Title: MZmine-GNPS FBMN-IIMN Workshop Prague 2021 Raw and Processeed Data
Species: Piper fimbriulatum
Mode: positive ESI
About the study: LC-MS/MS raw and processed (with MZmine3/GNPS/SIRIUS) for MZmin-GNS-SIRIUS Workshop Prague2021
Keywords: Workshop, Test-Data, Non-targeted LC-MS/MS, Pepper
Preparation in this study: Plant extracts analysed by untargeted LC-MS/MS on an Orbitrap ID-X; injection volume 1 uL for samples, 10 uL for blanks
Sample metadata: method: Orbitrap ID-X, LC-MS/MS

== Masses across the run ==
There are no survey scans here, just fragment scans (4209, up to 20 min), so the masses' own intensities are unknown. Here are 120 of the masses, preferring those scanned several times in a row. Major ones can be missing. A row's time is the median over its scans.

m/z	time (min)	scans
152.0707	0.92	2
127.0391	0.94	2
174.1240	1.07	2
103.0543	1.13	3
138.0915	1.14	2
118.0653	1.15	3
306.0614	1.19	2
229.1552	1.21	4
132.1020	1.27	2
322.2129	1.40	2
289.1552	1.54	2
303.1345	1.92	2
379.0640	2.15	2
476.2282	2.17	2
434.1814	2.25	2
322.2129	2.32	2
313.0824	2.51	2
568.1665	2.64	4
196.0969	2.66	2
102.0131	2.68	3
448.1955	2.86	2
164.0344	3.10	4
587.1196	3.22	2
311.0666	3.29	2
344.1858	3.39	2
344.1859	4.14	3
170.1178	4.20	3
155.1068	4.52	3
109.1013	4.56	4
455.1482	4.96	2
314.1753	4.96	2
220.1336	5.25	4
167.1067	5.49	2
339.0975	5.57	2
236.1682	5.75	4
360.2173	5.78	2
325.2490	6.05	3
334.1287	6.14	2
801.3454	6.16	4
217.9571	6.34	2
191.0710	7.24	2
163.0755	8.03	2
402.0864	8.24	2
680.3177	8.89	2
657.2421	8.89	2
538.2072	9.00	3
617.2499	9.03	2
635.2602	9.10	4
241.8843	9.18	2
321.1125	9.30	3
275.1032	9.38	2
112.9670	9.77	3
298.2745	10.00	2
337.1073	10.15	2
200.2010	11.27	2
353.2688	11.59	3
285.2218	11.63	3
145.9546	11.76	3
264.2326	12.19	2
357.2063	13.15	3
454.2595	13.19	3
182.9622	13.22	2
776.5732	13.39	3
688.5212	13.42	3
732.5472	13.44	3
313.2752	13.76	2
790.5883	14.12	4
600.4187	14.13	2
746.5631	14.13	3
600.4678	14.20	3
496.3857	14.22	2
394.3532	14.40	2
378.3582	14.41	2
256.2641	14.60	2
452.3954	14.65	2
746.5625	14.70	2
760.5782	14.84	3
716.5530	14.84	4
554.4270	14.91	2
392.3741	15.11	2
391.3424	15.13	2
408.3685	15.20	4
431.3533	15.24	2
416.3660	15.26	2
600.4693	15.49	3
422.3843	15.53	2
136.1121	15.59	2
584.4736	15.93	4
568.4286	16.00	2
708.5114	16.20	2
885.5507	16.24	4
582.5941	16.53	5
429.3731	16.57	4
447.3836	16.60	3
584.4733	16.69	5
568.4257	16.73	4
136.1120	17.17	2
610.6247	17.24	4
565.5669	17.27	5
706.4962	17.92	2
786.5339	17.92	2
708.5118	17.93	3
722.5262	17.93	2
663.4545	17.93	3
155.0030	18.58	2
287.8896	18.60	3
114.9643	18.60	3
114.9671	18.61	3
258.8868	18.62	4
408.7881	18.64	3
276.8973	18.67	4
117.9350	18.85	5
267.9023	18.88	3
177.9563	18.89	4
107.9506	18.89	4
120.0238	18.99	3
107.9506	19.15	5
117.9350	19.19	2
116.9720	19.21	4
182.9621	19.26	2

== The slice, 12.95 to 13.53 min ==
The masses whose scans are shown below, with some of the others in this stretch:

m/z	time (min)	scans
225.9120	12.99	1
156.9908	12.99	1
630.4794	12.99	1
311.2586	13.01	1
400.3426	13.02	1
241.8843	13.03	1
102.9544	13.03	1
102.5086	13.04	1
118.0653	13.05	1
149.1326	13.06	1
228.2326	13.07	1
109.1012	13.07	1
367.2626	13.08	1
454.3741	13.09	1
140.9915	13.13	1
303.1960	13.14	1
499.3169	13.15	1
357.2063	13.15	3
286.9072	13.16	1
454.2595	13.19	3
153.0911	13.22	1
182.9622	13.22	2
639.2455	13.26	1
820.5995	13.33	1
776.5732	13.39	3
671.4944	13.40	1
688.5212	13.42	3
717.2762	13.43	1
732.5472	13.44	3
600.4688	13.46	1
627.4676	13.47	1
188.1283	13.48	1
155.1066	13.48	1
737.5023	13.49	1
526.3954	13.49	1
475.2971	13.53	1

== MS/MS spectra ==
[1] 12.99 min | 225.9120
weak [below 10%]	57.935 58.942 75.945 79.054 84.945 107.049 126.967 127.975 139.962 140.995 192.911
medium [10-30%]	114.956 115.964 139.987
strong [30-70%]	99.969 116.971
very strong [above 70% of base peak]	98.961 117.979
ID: Reads as inorganic or metal-containing ion.

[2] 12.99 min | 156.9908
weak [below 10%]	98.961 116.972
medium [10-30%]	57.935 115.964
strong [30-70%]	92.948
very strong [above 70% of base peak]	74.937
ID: Reads as inorganic or metal-containing ion.

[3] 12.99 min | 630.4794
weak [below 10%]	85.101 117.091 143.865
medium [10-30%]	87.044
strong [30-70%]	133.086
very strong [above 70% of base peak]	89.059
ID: Tentative composition C31H68NO11+. Likely class: Organooxygen compounds.
Annotated peaks: m/z 133.086 C6H13O3+; m/z 117.091 C6H13O2+; m/z 89.059 C4H9O2+; m/z 87.044 C4H7O2+; m/z 85.101 C6H13+

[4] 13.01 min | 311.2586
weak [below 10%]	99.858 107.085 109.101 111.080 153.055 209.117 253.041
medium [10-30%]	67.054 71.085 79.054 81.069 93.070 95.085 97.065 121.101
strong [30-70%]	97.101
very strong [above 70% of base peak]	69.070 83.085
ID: The ion is C19H35O3+. Likely class: Glycerolipids.
Annotated peaks: m/z 121.101 C9H13+; m/z 111.080 C7H11O+; m/z 109.101 C8H13+; m/z 107.085 C8H11+; m/z 97.101 C7H13+; m/z 97.065 C6H9O+; m/z 95.085 C7H11+; m/z 93.070 C7H9+; m/z 83.085 C6H11+; m/z 81.069 C6H9+; m/z 79.054 C6H7+; m/z 71.085 C5H11+; m/z 69.070 C5H9+; m/z 67.054 C5H7+

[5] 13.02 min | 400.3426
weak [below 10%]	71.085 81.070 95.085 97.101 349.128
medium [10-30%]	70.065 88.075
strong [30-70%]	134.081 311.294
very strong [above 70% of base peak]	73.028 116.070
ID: The ion is C23H46NO4+. Likely class: Fatty Acyls.
Annotated peaks: m/z 311.294 C20H39O2+; m/z 134.081 C5H12NO3+; m/z 116.070 C5H10NO2+; m/z 97.101 C7H13+; m/z 95.085 C7H11+; m/z 88.075 C4H10NO+; m/z 81.070 C6H9+; m/z 73.028 C3H5O2+; m/z 71.085 C5H11+; m/z 70.065 C4H8N+

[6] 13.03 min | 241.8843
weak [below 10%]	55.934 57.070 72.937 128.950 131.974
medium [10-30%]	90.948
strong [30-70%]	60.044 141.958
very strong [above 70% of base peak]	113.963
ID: Reads as inorganic or metal-containing ion.

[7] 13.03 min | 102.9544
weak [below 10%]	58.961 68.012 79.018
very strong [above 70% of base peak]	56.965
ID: Reads as inorganic or metal-containing ion.

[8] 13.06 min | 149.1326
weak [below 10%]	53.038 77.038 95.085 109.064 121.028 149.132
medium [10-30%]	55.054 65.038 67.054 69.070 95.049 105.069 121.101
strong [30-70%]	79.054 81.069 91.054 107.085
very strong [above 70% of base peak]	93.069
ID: The ion is C11H17+.
Annotated peaks: m/z 149.132 C11H17+ precursor; m/z 121.101 C9H13+; m/z 107.085 C8H11+; m/z 105.069 C8H9+; m/z 95.085 C7H11+; m/z 93.069 C7H9+; m/z 91.054 C7H7+; m/z 81.069 C6H9+; m/z 79.054 C6H7+; m/z 77.038 C6H5+; m/z 69.070 C5H9+; m/z 67.054 C5H7+; m/z 65.038 C5H5+; m/z 55.054 C4H7+; m/z 53.038 C4H5+

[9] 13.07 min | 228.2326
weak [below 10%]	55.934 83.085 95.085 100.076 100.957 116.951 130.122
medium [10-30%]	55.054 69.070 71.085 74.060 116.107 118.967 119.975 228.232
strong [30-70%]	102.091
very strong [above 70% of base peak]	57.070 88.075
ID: Tetradecanamide, CCCCCCCCCCCCCC(N)=O or a close isomer (C14H29NO, [M+H]+). Likely class: Fatty Acyls.
Annotated peaks: m/z 228.232 C14H30NO+ precursor; m/z 130.122 C7H16NO+; m/z 116.107 C6H14NO+; m/z 102.091 C5H12NO+; m/z 100.076 C5H10NO+; m/z 95.085 C7H11+; m/z 88.075 C4H10NO+; m/z 83.085 C6H11+; m/z 74.060 C3H8NO+; m/z 71.085 C5H11+; m/z 69.070 C5H9+; m/z 57.070 C4H9+; m/z 55.054 C4H7+

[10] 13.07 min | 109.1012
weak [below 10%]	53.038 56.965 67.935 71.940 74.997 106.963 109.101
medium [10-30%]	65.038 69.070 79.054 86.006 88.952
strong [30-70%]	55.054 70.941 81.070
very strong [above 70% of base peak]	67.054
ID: The ion is C8H13+.
Annotated peaks: m/z 109.101 C8H13+ precursor; m/z 81.070 C6H9+; m/z 79.054 C6H7+; m/z 69.070 C5H9+; m/z 67.054 C5H7+; m/z 65.038 C5H5+; m/z 55.054 C4H7+; m/z 53.038 C4H5+

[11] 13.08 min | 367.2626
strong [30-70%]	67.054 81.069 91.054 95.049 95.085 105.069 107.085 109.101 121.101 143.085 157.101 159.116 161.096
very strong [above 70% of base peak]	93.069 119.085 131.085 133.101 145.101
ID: The ion is C25H35O2+. Likely class: Prenol lipids.
Possible structures (probability): CC(C=O)=CC=CC=C(C)C=CC=C(C)C=CC1C(C)=CC(O)CC1(C)C as [M+H]+ 19%; CC(C=O)=CC=CC=C(C)C=CC=C(C)C=CC1(O)C(C)(C)CCCC1(C)O as [M+H-H2O]+ 8%; other 73%
Annotated peaks: m/z 161.096 C11H13O+; m/z 159.116 C12H15+; m/z 157.101 C12H13+; m/z 145.101 C11H13+; m/z 143.085 C11H11+; m/z 133.101 C10H13+; m/z 131.085 C10H11+; m/z 121.101 C9H13+; m/z 119.085 C9H11+; m/z 109.101 C8H13+; m/z 107.085 C8H11+; m/z 105.069 C8H9+; m/z 95.085 C7H11+; m/z 95.049 C6H7O+; m/z 93.069 C7H9+; m/z 91.054 C7H7+; m/z 81.069 C6H9+; m/z 67.054 C5H7+

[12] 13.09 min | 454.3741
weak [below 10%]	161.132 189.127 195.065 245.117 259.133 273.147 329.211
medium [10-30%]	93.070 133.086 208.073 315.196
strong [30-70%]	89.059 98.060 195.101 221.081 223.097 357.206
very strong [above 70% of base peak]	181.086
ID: The ion is C23H52NO7+. Likely class: Organooxygen compounds. This scan alone may not settle the call.
Annotated peaks: m/z 195.101 C11H15O3+; m/z 189.127 C13H17O+; m/z 181.086 C10H13O3+; m/z 161.132 C12H17+; m/z 133.086 C6H13O3+; m/z 93.070 C7H9+; m/z 89.059 C4H9O2+

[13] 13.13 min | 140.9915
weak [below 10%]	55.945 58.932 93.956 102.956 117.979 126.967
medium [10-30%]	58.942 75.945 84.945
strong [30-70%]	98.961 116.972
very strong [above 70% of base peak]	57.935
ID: Reads as inorganic or metal-containing ion.

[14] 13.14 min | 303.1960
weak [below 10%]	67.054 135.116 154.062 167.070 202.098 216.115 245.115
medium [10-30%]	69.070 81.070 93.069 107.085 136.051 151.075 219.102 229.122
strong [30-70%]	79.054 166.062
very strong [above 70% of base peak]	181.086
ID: The ion is C19H27O3+.
Annotated peaks: m/z 229.122 C15H17O2+; m/z 219.102 C13H15O3+; m/z 181.086 C10H13O3+; m/z 167.070 C9H11O3+; m/z 166.062 C9H10O3+•; m/z 151.075 C9H11O2+; m/z 136.051 C8H8O2+•; m/z 135.116 C10H15+; m/z 107.085 C8H11+; m/z 93.069 C7H9+; m/z 81.070 C6H9+; m/z 79.054 C6H7+; m/z 69.070 C5H9+; m/z 67.054 C5H7+

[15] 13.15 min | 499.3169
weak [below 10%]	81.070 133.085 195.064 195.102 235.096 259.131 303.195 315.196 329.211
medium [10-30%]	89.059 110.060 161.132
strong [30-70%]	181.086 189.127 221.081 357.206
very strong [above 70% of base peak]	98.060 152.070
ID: Formula candidates: C29H43N2O5+, score 0.75. Assuming C29H43N2O5+: peaks explained: 357.206 C22H29O4+, 329.211 C21H29O3+, 315.196 C20H27O3+, 303.195 C19H27O3+, 259.131 C16H19O3+, 235.096 C13H15O4+, 221.081 C12H13O4+, 195.102 C11H15O3+, 195.064 C10H11O4+, 189.127 C13H17O+, 181.086 C10H13O3+, 161.132 C12H17+, 152.070 C8H10NO2+, 110.060 C6H8NO+, 98.060 C5H8NO+, 81.070 C6H9+. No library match.

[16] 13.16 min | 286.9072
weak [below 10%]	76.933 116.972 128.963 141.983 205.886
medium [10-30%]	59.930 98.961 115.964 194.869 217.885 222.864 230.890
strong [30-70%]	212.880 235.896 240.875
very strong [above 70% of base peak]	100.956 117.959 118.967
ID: Reads as inorganic or metal-containing ion.

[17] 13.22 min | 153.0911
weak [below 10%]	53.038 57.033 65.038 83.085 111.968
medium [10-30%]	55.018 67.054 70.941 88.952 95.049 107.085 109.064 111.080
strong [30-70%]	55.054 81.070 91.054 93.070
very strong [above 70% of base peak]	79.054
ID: Ion C9H13O2+, likely [M+H]+ of C9H12O2; structure open.
Annotated peaks: m/z 111.080 C7H11O+; m/z 109.064 C7H9O+; m/z 107.085 C8H11+; m/z 95.049 C6H7O+; m/z 93.070 C7H9+; m/z 91.054 C7H7+; m/z 83.085 C6H11+; m/z 81.070 C6H9+; m/z 79.054 C6H7+; m/z 67.054 C5H7+; m/z 65.038 C5H5+; m/z 57.033 C3H5O+; m/z 55.054 C4H7+; m/z 55.018 C3H3O+; m/z 53.038 C4H5+

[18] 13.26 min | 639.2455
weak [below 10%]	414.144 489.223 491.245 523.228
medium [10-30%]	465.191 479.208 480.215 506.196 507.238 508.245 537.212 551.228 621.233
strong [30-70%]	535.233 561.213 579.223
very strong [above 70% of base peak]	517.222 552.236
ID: Ion C35H35N4O8+, likely [M+H]+ of C35H34N4O8; structure open.
Annotated peaks: m/z 621.233 C35H33N4O7+; m/z 579.223 C33H31N4O6+; m/z 561.213 C33H29N4O5+; m/z 552.236 C34H34NO6+; m/z 551.228 C32H31N4O5+; m/z 537.212 C31H29N4O5+; m/z 506.196 C32H28NO5+; m/z 480.215 C31H30NO4+; m/z 479.208 C29H27N4O3+; m/z 465.191 C28H25N4O3+; m/z 414.144 C24H20N3O4+

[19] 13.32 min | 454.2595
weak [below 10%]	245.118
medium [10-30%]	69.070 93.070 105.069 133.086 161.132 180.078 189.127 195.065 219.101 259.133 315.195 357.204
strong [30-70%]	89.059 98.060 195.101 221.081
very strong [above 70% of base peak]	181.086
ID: Tentative composition C27H36NO5+.
Annotated peaks: m/z 357.204 C22H29O4+; m/z 315.195 C20H27O3+; m/z 259.133 C16H19O3+; m/z 245.118 C15H17O3+; m/z 221.081 C12H13O4+; m/z 219.101 C13H15O3+; m/z 195.101 C11H15O3+; m/z 195.065 C10H11O4+; m/z 189.127 C13H17O+; m/z 181.086 C10H13O3+; m/z 180.078 C10H12O3+•; m/z 161.132 C12H17+; m/z 105.069 C8H9+; m/z 98.060 C5H8NO+; m/z 93.070 C7H9+; m/z 69.070 C5H9+

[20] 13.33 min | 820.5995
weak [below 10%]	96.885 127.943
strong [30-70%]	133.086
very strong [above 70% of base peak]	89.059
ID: Tentative composition C40H86NO15+.
Possible structures for C40H82O15 [M+NH4]+ (probability): CCCCCCCCCCCCOCCOCCOCCOCCOCCOCCOCCOCCOCCOCCOCCOCCOCCOCCO 12%; CCCCCCOCCOCCOCCOCCOCCOCCOCCOCCOCCOCCOCCOCCOCCOCCOCCCCCC 5%; other 83%
Annotated peaks: m/z 133.086 C6H13O3+; m/z 89.059 C4H9O2+

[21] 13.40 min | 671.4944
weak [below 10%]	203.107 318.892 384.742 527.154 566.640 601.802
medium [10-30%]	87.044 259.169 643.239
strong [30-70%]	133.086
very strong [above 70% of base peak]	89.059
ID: Ion C34H71O12+, likely [M+H]+ of C34H70O12; structure open. Likely class: Organooxygen compounds.
Possible structures for C34H70O12 [M+H]+ (probability): CCCCCCCCCCCCOCCOCCOCCOCCOCCOCCOCCOCCOCCOCCOCCO 46%; other 54%
Annotated peaks: m/z 259.169 C17H23O2+; m/z 203.107 C13H15O2+; m/z 133.086 C6H13O3+; m/z 89.059 C4H9O2+; m/z 87.044 C4H7O2+

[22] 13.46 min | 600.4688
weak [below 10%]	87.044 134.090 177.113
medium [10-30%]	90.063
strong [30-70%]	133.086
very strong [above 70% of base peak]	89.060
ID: Likely Polidocanol, CCCCCCCCCCCCOCCOCCOCCOCCOCCOCCOCCOCCOCCO or a close isomer (C30H62O10, [M+NH4]+). Likely class: Organooxygen compounds. This scan alone may not settle the call.
Annotated peaks: m/z 133.086 C6H13O3+; m/z 89.060 C4H9O2+; m/z 87.044 C4H7O2+

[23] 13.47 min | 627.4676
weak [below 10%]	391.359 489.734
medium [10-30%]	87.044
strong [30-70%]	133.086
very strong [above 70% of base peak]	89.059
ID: Ion C32H67O11+, likely [M+H]+ of C32H66O11; structure open. Likely class: Organooxygen compounds.
Possible structures for C32H66O11 [M+H]+ (probability): CCCCCCCCCCCCOCCOCCOCCOCCOCCOCCOCCOCCOCCOCCO 41%; other 59%
Annotated peaks: m/z 133.086 C6H13O3+; m/z 89.059 C4H9O2+; m/z 87.044 C4H7O2+

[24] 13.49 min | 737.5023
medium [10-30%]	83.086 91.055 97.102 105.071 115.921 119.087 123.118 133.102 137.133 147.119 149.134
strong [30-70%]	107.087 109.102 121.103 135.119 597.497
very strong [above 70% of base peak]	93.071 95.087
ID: Tentative composition C36H74NaO13+. Another ion of the same compound would help confirm this.

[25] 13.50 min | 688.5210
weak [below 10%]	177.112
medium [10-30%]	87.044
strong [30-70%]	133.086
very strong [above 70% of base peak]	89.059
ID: Comes out with scan 21, and together they fit one molecule, C34H70O12, as [M+H]+ there and [M+NH4]+ here. That would make the ion C34H74NO12+.
Possible structures for C34H70O12 [M+NH4]+ (probability): CCCCCCCCCCCCOCCOCCOCCOCCOCCOCCOCCOCCOCCOCCOCCO 36%; CCCCCCCCCCC(C)OCCOCCOCCOCCOCCOCCOCCOCCOCCOCCOCCO (in silico) 4%; other 60%
Annotated peaks: m/z 177.112 C8H17O4+; m/z 133.086 C6H13O3+; m/z 89.059 C4H9O2+; m/z 87.044 C4H7O2+

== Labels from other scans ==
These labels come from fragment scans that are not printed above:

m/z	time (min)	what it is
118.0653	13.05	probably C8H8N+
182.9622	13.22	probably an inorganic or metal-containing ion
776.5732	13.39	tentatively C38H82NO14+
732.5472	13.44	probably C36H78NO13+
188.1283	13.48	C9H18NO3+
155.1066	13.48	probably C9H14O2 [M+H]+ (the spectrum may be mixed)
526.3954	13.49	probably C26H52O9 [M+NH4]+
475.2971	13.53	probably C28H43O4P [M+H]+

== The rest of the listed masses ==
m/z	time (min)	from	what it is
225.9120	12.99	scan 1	probably an inorganic or metal-containing ion
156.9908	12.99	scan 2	probably an inorganic or metal-containing ion
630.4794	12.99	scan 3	tentatively C31H68NO11+
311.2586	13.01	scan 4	C19H35O3+
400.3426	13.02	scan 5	C23H46NO4+
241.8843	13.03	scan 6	probably an inorganic or metal-containing ion
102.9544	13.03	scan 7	probably an inorganic or metal-containing ion
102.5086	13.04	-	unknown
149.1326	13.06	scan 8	C11H17+
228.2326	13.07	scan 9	Tetradecanamide or an isomer, C14H29NO [M+H]+, usually a lab contaminant
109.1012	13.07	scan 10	C8H13+
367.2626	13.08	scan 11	C25H35O2+
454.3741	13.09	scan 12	probably C23H52NO7+
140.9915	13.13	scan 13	probably an inorganic or metal-containing ion
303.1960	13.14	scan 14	C19H27O3+
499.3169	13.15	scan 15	unknown
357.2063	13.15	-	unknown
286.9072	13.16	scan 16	probably an inorganic or metal-containing ion
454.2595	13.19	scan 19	tentatively C27H36NO5+
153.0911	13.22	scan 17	probably C9H12O2 [M+H]+
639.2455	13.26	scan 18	probably C35H34N4O8 [M+H]+
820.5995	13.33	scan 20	tentatively C40H86NO15+
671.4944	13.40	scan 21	probably C34H70O12 [M+H]+
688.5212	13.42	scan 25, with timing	probably [M+NH4]+ of the molecule that gives 671.4944 (C34H70O12)
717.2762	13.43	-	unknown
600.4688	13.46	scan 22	likely Polidocanol or an isomer, C30H62O10 [M+NH4]+, usually a lab contaminant
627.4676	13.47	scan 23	probably C32H66O11 [M+H]+
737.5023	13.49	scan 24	tentatively C36H74NaO13+

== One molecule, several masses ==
- At 13.40 min, 2 masses probably come from one molecule, C34H70O12: 671.4944 [M+H]+ and 688.5212 [M+NH4]+.